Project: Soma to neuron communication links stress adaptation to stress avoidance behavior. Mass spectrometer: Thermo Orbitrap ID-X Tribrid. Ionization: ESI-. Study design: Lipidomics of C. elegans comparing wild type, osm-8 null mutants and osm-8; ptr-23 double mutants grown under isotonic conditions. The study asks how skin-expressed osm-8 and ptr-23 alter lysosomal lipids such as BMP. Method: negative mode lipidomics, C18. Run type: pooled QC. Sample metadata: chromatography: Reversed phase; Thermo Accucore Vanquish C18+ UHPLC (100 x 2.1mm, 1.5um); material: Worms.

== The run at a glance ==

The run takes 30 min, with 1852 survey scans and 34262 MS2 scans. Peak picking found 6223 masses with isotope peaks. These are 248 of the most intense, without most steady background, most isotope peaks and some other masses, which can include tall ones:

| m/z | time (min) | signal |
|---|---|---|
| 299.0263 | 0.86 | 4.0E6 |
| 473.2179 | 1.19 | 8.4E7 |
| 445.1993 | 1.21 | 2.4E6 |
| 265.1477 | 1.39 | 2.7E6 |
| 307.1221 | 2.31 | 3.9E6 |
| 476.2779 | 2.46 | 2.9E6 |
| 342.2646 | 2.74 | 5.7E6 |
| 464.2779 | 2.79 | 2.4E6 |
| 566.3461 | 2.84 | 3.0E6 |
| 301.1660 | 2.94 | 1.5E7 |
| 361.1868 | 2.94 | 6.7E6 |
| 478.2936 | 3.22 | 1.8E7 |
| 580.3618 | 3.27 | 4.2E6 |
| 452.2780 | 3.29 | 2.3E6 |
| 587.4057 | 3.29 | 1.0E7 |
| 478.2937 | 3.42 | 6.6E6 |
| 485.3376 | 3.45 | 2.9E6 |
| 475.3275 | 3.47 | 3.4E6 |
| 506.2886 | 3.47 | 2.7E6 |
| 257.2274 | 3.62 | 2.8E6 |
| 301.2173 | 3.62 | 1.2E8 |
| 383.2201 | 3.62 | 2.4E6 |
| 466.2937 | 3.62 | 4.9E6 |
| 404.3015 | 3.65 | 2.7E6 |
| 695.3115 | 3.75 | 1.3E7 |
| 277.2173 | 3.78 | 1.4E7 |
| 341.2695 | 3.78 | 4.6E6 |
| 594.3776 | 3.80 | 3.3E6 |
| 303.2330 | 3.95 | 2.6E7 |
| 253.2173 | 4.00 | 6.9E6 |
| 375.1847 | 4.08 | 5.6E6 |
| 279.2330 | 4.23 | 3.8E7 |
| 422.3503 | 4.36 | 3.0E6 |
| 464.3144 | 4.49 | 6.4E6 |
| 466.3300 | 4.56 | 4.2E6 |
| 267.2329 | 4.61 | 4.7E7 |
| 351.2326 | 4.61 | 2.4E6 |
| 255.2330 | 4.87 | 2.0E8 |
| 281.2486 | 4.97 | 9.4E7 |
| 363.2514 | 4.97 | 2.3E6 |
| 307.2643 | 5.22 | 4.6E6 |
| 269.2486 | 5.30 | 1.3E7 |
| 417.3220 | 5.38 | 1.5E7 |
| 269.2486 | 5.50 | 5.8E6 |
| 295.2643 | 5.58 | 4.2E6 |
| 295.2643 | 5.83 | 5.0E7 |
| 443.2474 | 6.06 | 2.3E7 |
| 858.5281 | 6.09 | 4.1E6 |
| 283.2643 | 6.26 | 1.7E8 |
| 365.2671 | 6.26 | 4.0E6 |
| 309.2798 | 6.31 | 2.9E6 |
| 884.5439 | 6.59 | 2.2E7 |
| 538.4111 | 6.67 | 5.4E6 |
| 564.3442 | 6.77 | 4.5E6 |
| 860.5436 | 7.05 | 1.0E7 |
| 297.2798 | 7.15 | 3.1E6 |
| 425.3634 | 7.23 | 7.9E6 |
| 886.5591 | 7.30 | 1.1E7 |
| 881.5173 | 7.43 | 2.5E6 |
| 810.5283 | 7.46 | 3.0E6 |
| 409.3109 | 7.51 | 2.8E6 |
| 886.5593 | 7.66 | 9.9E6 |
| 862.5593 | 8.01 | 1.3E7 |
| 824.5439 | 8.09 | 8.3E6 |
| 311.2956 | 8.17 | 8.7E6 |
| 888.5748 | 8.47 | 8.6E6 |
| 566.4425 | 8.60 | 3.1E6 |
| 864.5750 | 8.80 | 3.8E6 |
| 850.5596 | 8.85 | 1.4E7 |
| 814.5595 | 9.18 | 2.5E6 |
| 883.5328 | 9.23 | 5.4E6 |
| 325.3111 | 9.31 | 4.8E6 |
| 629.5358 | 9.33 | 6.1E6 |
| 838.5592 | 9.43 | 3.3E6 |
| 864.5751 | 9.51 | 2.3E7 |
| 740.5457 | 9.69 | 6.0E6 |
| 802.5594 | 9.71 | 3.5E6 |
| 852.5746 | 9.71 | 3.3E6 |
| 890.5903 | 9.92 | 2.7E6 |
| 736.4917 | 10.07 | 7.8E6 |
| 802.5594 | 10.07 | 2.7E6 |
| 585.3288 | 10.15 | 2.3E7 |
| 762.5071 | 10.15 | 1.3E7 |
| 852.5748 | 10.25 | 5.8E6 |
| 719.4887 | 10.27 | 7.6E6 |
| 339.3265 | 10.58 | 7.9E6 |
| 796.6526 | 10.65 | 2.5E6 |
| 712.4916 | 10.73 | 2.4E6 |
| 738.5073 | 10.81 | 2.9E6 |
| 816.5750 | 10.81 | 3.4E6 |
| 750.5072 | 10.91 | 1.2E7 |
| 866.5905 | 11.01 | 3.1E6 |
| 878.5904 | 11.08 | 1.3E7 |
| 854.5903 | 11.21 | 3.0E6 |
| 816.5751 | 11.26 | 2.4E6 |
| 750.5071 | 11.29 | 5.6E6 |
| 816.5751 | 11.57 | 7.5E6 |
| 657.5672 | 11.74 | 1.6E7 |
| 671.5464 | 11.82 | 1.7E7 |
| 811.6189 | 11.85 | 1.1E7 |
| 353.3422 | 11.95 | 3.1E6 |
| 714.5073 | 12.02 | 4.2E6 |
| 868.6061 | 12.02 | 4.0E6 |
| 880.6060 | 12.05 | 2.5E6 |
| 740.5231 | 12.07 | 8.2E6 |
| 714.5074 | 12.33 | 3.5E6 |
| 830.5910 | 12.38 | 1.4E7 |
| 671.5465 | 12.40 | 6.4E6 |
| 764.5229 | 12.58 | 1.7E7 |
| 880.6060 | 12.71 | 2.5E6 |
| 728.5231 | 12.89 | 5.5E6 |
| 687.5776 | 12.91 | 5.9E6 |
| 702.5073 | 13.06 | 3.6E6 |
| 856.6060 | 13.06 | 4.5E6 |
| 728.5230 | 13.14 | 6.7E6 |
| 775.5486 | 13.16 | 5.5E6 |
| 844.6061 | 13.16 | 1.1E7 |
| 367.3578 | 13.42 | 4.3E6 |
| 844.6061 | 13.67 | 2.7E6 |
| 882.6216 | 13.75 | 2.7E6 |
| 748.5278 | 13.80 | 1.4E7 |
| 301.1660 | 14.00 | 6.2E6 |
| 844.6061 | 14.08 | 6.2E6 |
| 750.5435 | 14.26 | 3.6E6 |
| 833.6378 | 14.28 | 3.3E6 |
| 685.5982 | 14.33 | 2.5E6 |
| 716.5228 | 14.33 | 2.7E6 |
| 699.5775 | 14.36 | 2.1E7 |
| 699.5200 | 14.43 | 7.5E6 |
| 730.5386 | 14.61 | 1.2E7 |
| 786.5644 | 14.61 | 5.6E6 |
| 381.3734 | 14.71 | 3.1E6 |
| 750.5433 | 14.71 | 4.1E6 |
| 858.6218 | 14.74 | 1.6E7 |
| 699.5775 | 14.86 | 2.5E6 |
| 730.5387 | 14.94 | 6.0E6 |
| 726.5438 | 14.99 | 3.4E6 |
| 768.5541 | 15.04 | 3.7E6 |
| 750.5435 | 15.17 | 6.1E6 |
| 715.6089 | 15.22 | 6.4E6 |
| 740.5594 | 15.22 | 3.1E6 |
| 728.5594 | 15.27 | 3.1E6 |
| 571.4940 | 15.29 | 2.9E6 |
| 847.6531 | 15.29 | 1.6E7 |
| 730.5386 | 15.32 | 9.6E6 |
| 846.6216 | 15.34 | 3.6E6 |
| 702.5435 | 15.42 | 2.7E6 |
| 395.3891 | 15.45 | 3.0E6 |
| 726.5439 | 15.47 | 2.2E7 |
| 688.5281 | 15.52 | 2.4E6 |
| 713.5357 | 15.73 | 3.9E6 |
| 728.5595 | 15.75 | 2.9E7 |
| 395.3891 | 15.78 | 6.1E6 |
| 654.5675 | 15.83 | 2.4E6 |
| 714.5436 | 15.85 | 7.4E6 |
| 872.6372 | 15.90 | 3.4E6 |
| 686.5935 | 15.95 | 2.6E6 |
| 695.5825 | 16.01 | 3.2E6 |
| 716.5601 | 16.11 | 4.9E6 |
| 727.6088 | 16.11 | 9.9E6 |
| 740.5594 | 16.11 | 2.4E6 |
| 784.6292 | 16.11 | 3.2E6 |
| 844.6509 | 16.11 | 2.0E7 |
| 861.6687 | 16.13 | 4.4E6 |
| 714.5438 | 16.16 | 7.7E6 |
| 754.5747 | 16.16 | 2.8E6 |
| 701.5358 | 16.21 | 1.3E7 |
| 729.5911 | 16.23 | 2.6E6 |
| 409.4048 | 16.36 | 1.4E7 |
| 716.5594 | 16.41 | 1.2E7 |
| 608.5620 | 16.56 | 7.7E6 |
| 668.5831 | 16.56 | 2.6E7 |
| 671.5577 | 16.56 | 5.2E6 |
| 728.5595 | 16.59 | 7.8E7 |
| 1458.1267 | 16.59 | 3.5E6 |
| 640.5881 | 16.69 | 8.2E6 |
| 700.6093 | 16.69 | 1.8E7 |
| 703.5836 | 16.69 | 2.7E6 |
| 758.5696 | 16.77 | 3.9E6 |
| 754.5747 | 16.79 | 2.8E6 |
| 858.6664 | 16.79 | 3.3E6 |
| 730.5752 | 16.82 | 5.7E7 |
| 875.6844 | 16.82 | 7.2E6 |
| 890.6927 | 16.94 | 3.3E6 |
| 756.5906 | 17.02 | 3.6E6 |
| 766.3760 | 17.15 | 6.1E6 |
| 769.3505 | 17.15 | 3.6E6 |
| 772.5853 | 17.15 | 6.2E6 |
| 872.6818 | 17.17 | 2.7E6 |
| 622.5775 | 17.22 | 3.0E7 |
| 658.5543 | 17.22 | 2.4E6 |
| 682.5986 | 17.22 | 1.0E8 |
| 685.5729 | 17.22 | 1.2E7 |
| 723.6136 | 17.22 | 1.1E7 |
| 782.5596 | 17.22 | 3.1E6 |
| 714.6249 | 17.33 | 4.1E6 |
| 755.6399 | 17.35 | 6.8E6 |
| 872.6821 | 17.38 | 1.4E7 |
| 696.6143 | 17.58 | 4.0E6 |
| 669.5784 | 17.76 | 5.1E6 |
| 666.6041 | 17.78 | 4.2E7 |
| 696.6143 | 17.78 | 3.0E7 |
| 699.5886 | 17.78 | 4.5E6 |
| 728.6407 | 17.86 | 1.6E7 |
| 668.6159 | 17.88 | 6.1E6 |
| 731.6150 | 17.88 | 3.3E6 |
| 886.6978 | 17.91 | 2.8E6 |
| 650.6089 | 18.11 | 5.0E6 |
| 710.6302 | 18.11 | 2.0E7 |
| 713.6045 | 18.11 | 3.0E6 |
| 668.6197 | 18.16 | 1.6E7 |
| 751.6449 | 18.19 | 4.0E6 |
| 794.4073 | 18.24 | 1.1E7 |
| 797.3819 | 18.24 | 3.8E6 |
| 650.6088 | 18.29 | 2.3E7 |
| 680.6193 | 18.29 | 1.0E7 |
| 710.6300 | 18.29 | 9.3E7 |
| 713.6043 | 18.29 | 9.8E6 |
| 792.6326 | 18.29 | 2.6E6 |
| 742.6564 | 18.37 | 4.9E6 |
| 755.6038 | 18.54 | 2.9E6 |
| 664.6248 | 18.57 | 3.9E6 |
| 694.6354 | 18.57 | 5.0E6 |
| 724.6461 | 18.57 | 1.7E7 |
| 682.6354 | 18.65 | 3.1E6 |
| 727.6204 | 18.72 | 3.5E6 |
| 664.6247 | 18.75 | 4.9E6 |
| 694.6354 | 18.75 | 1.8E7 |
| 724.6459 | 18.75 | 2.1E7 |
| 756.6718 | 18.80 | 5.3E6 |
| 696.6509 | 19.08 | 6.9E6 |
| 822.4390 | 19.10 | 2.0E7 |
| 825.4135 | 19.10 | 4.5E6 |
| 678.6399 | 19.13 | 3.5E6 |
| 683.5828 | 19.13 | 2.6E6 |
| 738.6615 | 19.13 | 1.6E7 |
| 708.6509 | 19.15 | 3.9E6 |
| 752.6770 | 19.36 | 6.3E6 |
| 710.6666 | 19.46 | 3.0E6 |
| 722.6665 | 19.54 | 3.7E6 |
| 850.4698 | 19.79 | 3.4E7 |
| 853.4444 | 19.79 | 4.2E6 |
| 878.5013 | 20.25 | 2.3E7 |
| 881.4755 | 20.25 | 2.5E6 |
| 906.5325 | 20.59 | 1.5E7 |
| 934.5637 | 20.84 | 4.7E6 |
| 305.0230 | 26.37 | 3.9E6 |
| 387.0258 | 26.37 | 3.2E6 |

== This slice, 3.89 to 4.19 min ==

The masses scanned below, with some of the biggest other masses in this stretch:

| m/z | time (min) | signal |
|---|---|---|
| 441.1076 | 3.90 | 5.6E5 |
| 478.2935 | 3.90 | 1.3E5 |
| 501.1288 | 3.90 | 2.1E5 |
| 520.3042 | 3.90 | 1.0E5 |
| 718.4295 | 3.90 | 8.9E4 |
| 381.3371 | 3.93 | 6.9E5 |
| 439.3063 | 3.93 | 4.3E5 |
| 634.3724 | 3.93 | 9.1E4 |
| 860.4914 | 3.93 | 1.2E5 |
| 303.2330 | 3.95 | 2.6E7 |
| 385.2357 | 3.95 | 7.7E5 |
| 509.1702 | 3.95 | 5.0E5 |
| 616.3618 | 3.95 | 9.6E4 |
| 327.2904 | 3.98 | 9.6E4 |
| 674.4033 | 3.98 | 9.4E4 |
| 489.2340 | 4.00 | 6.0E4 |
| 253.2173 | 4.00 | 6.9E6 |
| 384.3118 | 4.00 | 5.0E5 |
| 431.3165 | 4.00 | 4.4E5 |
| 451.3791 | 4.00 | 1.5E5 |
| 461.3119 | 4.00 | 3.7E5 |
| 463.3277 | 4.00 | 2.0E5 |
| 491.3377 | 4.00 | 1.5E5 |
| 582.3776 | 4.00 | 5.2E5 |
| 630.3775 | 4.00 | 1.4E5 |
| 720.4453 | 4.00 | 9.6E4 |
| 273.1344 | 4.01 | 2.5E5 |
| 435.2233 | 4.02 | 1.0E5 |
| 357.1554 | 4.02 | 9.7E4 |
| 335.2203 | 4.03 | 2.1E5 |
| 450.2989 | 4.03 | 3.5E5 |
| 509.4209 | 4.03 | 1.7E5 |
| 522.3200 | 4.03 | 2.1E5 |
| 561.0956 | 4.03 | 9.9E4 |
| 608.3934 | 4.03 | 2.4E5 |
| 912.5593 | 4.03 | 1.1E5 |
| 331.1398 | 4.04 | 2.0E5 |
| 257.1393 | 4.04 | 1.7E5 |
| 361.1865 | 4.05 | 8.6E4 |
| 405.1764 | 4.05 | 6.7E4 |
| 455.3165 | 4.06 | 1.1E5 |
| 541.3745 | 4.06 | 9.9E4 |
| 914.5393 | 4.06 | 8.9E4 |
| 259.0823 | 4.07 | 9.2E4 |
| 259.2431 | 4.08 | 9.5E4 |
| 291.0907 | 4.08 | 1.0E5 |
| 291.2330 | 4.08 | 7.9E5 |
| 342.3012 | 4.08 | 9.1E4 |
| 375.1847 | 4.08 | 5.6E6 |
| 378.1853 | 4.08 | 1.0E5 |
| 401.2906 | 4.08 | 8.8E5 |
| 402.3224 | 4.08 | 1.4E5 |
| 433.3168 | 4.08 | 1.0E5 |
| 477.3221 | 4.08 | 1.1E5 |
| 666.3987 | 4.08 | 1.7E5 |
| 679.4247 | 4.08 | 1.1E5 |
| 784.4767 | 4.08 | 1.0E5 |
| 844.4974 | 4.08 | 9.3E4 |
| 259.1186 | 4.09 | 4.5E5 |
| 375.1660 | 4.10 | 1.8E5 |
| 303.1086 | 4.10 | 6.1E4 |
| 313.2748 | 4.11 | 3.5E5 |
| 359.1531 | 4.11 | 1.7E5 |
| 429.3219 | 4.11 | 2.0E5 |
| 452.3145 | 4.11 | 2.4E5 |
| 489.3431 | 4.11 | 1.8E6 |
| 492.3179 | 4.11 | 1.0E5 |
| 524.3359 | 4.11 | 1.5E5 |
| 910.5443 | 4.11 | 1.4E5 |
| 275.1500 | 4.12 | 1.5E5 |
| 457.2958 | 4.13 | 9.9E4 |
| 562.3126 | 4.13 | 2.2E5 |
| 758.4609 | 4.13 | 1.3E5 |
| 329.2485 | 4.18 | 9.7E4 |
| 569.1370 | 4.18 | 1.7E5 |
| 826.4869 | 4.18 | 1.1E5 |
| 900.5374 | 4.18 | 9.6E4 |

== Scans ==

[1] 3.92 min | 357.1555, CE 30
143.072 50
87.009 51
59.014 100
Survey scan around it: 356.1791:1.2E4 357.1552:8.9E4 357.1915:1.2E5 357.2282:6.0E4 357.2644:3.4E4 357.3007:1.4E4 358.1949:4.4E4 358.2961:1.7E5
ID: The ion is C17H25O8-. (p = 0.96).
Annotated peaks:
- 143.072: C7H11O3-
- 87.009: C3H3O3-
- 59.014: C2H3O2-

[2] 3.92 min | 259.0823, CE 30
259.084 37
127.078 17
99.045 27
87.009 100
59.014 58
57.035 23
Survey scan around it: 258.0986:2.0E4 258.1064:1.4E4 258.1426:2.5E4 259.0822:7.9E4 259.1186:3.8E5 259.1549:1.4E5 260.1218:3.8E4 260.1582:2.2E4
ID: The ion is C11H15O7-. (p = 0.99).
Annotated peaks:
- 259.084: C11H15O7- (precursor)
- 99.045: C5H7O2-
- 87.009: C3H3O3-
- 59.014: C2H3O2-
- 57.035: C3H5O-

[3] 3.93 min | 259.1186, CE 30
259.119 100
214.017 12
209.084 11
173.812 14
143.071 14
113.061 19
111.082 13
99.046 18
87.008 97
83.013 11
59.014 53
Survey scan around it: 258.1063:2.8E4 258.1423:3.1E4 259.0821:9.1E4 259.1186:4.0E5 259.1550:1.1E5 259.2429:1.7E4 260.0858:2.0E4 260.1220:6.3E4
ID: The ion is C12H19O6-. (p = 1.00).
Annotated peaks:
- 259.119: C12H19O6- (precursor)
- 143.071: C7H11O3-
- 113.061: C6H9O2-
- 111.082: C7H11O-
- 99.046: C5H7O2-
- 87.008: C3H3O3-
- 83.013: C4H3O2-
- 59.014: C2H3O2-

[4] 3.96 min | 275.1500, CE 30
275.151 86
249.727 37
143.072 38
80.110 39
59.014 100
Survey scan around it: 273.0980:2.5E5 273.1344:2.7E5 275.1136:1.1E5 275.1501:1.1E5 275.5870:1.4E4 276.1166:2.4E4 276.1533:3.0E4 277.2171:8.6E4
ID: The ion is C13H23O6-. (p = 0.90).
Annotated peaks:
- 275.151: C13H23O6- (precursor)
- 143.072: C7H11O3-
- 59.014: C2H3O2-

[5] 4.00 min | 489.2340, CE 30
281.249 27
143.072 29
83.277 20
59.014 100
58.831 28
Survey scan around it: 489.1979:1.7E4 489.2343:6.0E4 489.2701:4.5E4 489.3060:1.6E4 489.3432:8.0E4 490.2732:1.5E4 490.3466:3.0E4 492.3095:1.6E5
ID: Tentative composition C23H37O11-. A better scan would help confirm this. (p = 0.81) The spectrum may be mixed.
Annotated peaks:
- 281.249: C18H33O2-
- 143.072: C7H11O3-
- 59.014: C2H3O2-

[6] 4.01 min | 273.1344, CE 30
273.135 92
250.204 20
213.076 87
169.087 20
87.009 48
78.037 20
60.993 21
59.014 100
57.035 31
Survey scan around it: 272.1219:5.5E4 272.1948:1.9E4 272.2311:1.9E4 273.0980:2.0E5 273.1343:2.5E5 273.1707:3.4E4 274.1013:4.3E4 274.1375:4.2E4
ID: The ion is C13H21O6-. (p = 1.00).
Annotated peaks:
- 273.135: C13H21O6- (precursor)
- 213.076: C10H13O5-
- 169.087: C9H13O3-
- 87.009: C3H3O3-
- 60.993: CHO3-
- 59.014: C2H3O2-
- 57.035: C3H5O-

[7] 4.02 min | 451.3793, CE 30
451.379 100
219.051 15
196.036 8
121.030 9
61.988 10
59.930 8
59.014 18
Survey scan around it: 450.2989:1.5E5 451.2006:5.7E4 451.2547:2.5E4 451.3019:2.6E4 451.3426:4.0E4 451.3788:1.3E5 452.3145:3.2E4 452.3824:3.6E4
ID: The ion is C28H51O4-. A better scan would help confirm this. The spectrum may be mixed.

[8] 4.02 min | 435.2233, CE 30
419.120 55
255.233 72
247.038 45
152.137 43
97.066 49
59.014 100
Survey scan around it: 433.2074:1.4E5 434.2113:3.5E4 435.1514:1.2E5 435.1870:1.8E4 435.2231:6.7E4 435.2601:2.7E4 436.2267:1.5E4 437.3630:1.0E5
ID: Tentative composition C20H35O10-. A better scan would help confirm this. (p = 0.83) The spectrum may be mixed.
Annotated peaks:
- 255.233: C16H31O2-
- 97.066: C6H9O-
- 59.014: C2H3O2-

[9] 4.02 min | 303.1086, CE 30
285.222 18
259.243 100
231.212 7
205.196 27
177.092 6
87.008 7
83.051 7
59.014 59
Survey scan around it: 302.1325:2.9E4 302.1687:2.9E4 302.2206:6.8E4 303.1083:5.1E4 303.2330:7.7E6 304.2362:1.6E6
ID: The ion is C13H19O8-. Another ion of the same compound would help confirm this. The spectrum may be mixed.

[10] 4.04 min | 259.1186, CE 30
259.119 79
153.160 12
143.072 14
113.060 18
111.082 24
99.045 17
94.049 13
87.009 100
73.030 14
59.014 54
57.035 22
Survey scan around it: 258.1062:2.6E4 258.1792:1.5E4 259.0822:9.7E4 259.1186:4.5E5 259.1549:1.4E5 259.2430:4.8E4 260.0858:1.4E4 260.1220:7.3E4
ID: The ion is C12H19O6-. (p = 1.00).
Annotated peaks:
- 259.119: C12H19O6- (precursor)
- 143.072: C7H11O3-
- 113.060: C6H9O2-
- 111.082: C7H11O-
- 99.045: C5H7O2-
- 87.009: C3H3O3-
- 73.030: C3H5O2-
- 59.014: C2H3O2-
- 57.035: C3H5O-

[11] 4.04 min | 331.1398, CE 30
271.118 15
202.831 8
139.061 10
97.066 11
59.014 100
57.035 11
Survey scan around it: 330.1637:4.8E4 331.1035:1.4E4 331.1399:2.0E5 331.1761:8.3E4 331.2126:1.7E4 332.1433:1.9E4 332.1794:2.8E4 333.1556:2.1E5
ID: The ion is C15H23O8-. (p = 0.99).
Annotated peaks:
- 271.118: C13H19O6-
- 139.061: C4H11O5-
- 97.066: C6H9O-
- 59.014: C2H3O2-
- 57.035: C3H5O-

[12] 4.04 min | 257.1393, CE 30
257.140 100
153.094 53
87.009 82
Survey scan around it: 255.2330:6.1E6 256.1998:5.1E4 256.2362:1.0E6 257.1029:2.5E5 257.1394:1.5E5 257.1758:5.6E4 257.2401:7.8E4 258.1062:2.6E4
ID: The ion is C13H21O5-. (p = 0.95).
Annotated peaks:
- 257.140: C13H21O5- (precursor)
- 87.009: C3H3O3-

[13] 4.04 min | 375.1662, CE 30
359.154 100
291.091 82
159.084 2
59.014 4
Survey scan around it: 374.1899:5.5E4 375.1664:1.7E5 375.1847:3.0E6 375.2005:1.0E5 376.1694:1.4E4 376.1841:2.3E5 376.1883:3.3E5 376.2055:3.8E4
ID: Tentative composition C17H27O9-. Another ion of the same compound would help confirm this. Some main peaks are unassigned, so the spectrum may be mixed. The spectrum may be mixed.

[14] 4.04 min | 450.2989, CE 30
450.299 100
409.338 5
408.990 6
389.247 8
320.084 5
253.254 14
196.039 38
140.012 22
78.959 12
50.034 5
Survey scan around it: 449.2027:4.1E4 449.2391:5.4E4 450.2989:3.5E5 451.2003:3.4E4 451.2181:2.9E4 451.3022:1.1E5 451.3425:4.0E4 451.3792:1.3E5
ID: The ion is C22H45NO6P-. (p = 1.00). Likely class: Glycerophospholipids.
Annotated peaks:
- 450.299: C22H45NO6P- (precursor)
- 389.247: C20H38O5P-
- 253.254: C17H33O-
- 196.039: C5H11NO5P-
- 140.012: C2H7NO4P-
- 78.959: O3P-

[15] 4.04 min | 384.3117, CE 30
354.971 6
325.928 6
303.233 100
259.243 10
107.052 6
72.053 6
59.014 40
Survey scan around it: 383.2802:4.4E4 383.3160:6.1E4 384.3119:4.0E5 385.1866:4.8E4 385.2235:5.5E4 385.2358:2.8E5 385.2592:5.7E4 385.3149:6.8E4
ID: The ion is C22H42NO4-. A better scan would help confirm this. (p = 0.94).
Annotated peaks:
- 303.233: C20H31O2-
- 259.243: C19H31-
- 59.014: C2H3O2-

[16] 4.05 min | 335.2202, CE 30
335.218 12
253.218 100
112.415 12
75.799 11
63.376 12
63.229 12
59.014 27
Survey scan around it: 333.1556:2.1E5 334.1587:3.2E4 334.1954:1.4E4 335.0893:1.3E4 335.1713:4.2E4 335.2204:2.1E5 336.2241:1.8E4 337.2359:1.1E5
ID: The ion is C18H32NaO4-. Another ion of the same compound would help confirm this. (p = 0.93).
Annotated peaks:
- 335.218: C18H32NaO4- (precursor)
- 253.218: C16H29O2-
- 59.014: C2H3O2-

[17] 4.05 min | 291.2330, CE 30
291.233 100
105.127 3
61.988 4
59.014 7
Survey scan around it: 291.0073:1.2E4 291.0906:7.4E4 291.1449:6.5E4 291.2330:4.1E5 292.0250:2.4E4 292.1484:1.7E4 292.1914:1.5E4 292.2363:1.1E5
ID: The ion is C19H31O2-. A better scan would help confirm this.

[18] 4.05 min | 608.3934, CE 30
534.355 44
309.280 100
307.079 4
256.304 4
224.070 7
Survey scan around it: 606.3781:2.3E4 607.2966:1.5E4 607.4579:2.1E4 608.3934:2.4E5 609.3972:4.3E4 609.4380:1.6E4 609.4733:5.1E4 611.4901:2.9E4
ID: A weak lead: LPC 20:1 or its isomer PC O-20:1, C28H56NO7P, [M+CH3COO]-. (p = 0.65).
Annotated peaks:
- 534.355: C27H53NO7P-
- 309.280: C20H37O2-
- 224.070: C7H15NO5P-

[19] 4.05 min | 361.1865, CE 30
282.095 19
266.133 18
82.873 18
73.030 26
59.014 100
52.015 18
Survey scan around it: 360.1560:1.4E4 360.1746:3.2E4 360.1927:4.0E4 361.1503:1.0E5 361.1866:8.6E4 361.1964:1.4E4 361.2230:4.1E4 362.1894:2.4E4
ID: The ion is C17H29O8-. (p = 0.94).
Annotated peaks:
- 73.030: C3H5O2-
- 59.014: C2H3O2-

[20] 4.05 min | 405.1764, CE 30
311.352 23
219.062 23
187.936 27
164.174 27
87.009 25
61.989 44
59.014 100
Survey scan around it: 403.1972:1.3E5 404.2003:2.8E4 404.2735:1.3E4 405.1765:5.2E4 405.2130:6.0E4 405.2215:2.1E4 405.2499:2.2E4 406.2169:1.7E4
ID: Tentative composition C18H29O10-. A better scan would help confirm this. The spectrum may be mixed.

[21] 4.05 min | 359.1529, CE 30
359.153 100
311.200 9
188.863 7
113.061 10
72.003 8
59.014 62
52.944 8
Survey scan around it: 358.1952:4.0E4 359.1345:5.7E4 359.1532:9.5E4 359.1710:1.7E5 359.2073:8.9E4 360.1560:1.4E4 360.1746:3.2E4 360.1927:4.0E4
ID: Tentative composition C17H25O8-. The selected precursor is its M+2 isotope peak. (p = 0.65) The spectrum may be mixed.

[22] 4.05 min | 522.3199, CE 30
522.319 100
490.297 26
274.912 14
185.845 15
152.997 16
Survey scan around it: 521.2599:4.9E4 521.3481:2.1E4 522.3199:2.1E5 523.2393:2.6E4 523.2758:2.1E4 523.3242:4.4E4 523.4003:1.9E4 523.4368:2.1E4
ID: Tentative composition C25H49NO8P-. A better scan would help confirm this.

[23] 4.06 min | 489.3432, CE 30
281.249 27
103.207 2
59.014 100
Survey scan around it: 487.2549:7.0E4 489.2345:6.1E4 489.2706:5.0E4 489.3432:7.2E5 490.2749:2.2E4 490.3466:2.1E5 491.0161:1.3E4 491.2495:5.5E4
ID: Tentative composition C26H49O8-. A better scan would help confirm this. (p = 0.77).
Annotated peaks:
- 281.249: C18H33O2-
- 59.014: C2H3O2-

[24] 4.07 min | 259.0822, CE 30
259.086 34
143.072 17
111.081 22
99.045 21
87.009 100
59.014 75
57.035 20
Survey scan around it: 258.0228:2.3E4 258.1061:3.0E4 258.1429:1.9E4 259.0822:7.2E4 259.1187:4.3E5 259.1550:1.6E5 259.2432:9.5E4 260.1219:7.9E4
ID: The ion is C11H15O7-. (p = 0.99).
Annotated peaks:
- 143.072: C7H11O3-
- 111.081: C7H11O-
- 99.045: C5H7O2-
- 87.009: C3H3O3-
- 59.014: C2H3O2-
- 57.035: C3H5O-

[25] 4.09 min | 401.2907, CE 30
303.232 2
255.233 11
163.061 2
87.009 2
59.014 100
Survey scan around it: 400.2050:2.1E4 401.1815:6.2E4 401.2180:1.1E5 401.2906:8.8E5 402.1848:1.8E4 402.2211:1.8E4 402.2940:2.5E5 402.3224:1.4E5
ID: The ion is C22H41O6-. (p = 0.99).
Annotated peaks:
- 255.233: C16H31O2-
- 59.014: C2H3O2-

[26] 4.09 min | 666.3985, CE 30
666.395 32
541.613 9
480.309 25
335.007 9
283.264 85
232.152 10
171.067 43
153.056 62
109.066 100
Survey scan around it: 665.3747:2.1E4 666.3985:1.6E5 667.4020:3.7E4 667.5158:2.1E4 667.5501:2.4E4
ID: Formula C32H62NO11P ([M-H]-), rings plus double bonds: 3. No structure assigned.
Annotated peaks:
- 666.395: C32H61NO11P- (precursor)
- 480.309: C23H47NO7P-
- 283.264: C18H35O2-
- 171.067: C8H11O4-
- 153.056: C8H9O3-
- 109.066: C7H9O-

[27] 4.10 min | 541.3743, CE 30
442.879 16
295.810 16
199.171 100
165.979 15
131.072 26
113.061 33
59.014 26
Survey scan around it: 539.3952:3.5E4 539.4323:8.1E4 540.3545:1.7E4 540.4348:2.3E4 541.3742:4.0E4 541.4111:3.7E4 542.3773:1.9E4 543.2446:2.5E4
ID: Precursor ion composition C30H53O8-; no structure assigned.
Annotated peaks:
- 199.171: C12H23O2-
- 131.072: C6H11O3-
- 113.061: C6H9O2-
- 59.014: C2H3O2-

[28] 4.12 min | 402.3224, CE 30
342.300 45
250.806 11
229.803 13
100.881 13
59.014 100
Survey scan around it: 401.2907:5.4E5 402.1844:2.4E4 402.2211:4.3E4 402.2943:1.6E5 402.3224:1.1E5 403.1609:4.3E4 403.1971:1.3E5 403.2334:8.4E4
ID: The ion is C22H44NO5-. (p = 0.93).
Annotated peaks:
- 342.300: C20H40NO3-
- 59.014: C2H3O2-

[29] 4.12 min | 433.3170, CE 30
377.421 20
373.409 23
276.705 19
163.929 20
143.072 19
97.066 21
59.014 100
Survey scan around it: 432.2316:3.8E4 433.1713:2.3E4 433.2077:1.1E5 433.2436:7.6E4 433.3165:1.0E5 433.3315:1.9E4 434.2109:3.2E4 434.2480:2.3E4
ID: Tentative composition C23H45O7-. Another ion of the same compound would help confirm this. (p = 0.90) The spectrum may be mixed.
Annotated peaks:
- 143.072: C7H11O3-
- 97.066: C6H9O-
- 59.014: C2H3O2-

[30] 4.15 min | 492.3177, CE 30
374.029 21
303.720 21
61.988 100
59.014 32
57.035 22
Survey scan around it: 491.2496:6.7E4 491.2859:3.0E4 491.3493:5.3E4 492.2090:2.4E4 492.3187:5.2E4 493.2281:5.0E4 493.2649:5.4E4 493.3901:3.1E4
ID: Comes out with scan 23, and together they fit one molecule, C24H46O6, as [M+CH3COO]- there and [M+NO3]- here. Going by this scan only: Tentative formulas, best first: C24H46NO9- 0.72. If C24H46NO9-: fragments: 59.014 C2H3O2-, 57.035 C3H5O-. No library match.

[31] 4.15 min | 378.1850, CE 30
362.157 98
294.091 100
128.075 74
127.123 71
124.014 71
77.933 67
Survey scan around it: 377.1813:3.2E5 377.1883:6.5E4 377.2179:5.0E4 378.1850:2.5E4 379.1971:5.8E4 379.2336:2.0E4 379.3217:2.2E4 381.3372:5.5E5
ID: Tentative composition C17H29O9-. The selected precursor is its M+1 isotope peak.

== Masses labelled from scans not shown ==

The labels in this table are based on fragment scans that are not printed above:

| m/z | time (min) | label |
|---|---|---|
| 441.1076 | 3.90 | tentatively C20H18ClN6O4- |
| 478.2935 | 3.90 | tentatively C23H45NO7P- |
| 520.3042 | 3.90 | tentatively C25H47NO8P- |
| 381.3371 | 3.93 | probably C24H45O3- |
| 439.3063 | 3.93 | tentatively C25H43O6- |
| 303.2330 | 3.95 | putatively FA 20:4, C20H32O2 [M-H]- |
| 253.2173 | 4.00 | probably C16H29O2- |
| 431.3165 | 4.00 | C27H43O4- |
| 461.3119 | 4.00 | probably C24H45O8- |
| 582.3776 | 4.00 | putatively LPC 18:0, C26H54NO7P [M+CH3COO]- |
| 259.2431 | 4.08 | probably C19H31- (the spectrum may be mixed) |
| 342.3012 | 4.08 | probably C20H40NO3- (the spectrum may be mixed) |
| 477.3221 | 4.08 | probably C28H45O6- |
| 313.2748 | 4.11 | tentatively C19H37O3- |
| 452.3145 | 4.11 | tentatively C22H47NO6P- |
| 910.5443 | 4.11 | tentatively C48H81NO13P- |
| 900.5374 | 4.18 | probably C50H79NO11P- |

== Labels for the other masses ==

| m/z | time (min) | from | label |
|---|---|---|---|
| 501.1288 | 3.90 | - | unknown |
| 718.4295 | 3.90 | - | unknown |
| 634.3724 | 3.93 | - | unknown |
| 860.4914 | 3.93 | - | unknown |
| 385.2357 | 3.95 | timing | probably [M-H+CH3COONa]- of the molecule that gives 303.2330 (putatively FA 20:4) |
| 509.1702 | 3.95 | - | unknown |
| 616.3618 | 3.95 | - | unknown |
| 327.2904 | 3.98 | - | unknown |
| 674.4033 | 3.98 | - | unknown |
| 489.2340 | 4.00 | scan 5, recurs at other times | tentatively C23H37O11- (the spectrum may be mixed) (perhaps background, or a peak's tail) |
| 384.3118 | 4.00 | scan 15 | probably C22H42NO4- |
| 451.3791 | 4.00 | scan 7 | probably C28H51O4- (the spectrum may be mixed) |
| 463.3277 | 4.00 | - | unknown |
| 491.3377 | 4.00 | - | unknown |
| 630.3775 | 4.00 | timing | probably [M-H+CH3COONa]- of the molecule that gives 608.3934 (tentatively LPC 20:1 or its isomer PC O-20:1) |
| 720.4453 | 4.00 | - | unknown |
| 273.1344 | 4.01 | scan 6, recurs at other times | C13H21O6- (perhaps background, or a peak's tail) |
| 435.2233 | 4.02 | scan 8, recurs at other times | tentatively C20H35O10- (the spectrum may be mixed) (perhaps background, or a peak's tail) |
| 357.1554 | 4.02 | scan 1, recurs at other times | C17H25O8- (perhaps background, or a peak's tail) |
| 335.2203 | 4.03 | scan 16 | probably C18H32NaO4- |
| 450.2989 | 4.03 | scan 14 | C22H45NO6P- |
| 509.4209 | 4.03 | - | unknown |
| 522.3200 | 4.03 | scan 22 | tentatively C25H49NO8P- |
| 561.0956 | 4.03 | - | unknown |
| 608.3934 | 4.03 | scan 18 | tentatively LPC 20:1 or its isomer PC O-20:1, C28H56NO7P [M+CH3COO]- |
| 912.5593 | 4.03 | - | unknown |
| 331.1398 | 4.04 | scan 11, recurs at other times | C15H23O8- (perhaps background, or a peak's tail) |
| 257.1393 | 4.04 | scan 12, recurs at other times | C13H21O5- (perhaps background, or a peak's tail) |
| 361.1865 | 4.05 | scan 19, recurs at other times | C17H29O8- (perhaps background, or a peak's tail) |
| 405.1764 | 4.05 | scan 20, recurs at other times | tentatively C18H29O10- (the spectrum may be mixed) (perhaps background, or a peak's tail) |
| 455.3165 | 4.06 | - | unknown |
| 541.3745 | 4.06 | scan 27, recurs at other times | C30H53O8- (perhaps background, or a peak's tail) |
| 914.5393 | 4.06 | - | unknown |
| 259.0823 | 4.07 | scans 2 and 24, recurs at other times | C11H15O7- (perhaps background, or a peak's tail) |
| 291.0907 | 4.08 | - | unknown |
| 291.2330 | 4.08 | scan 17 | probably C19H31O2- |
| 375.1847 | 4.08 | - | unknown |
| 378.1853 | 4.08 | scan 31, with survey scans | probably an isotope peak of 375.1847 |
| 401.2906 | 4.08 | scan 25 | C22H41O6- |
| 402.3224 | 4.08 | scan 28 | C22H44NO5- |
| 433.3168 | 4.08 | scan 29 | tentatively C23H45O7- (the spectrum may be mixed) |
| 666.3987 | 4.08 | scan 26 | probably C32H62NO11P [M-H]- |
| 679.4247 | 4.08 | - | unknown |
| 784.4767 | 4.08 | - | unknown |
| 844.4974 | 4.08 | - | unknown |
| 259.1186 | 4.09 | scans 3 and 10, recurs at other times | C12H19O6- (perhaps background, or a peak's tail) |
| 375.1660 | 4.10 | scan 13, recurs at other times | tentatively C17H27O9- (the spectrum may be mixed) (perhaps background, or a peak's tail) |
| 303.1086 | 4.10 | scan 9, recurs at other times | probably C13H19O8- (the spectrum may be mixed) (perhaps background, or a peak's tail) |
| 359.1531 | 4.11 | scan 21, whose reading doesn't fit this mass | unknown |
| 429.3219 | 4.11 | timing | probably [M-H]- of the molecule that gives 489.3431 (tentatively C24H46O6) |
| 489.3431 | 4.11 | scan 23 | tentatively C26H49O8-, which with 429.3219 and 492.3179 fits [M+CH3COO]- of C24H46O6 |
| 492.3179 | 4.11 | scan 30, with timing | probably [M+NO3]- of the molecule that gives 489.3431 (tentatively C24H46O6) |
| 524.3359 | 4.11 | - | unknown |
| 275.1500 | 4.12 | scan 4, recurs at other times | C13H23O6- (perhaps background, or a peak's tail) |
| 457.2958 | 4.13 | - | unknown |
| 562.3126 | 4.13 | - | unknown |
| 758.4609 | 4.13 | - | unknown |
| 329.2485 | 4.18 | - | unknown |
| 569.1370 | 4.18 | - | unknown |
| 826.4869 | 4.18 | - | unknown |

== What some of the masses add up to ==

- At 3.95 min, 2 masses probably come from one molecule, putatively FA 20:4 (C20H32O2): 303.2330 [M-H]- and 385.2357 [M-H+CH3COONa]-.
- At 4.03 min, 2 masses probably come from one molecule, tentatively LPC 20:1 or its isomer PC O-20:1 (C28H56NO7P): 608.3934 [M+CH3COO]- and 630.3775 [M-H+CH3COONa]-.
- At 4.11 min, 3 masses probably come from one molecule, C24H46O6: 489.3431 [M+CH3COO]-, 429.3219 [M-H]- and 492.3179 [M+NO3]-.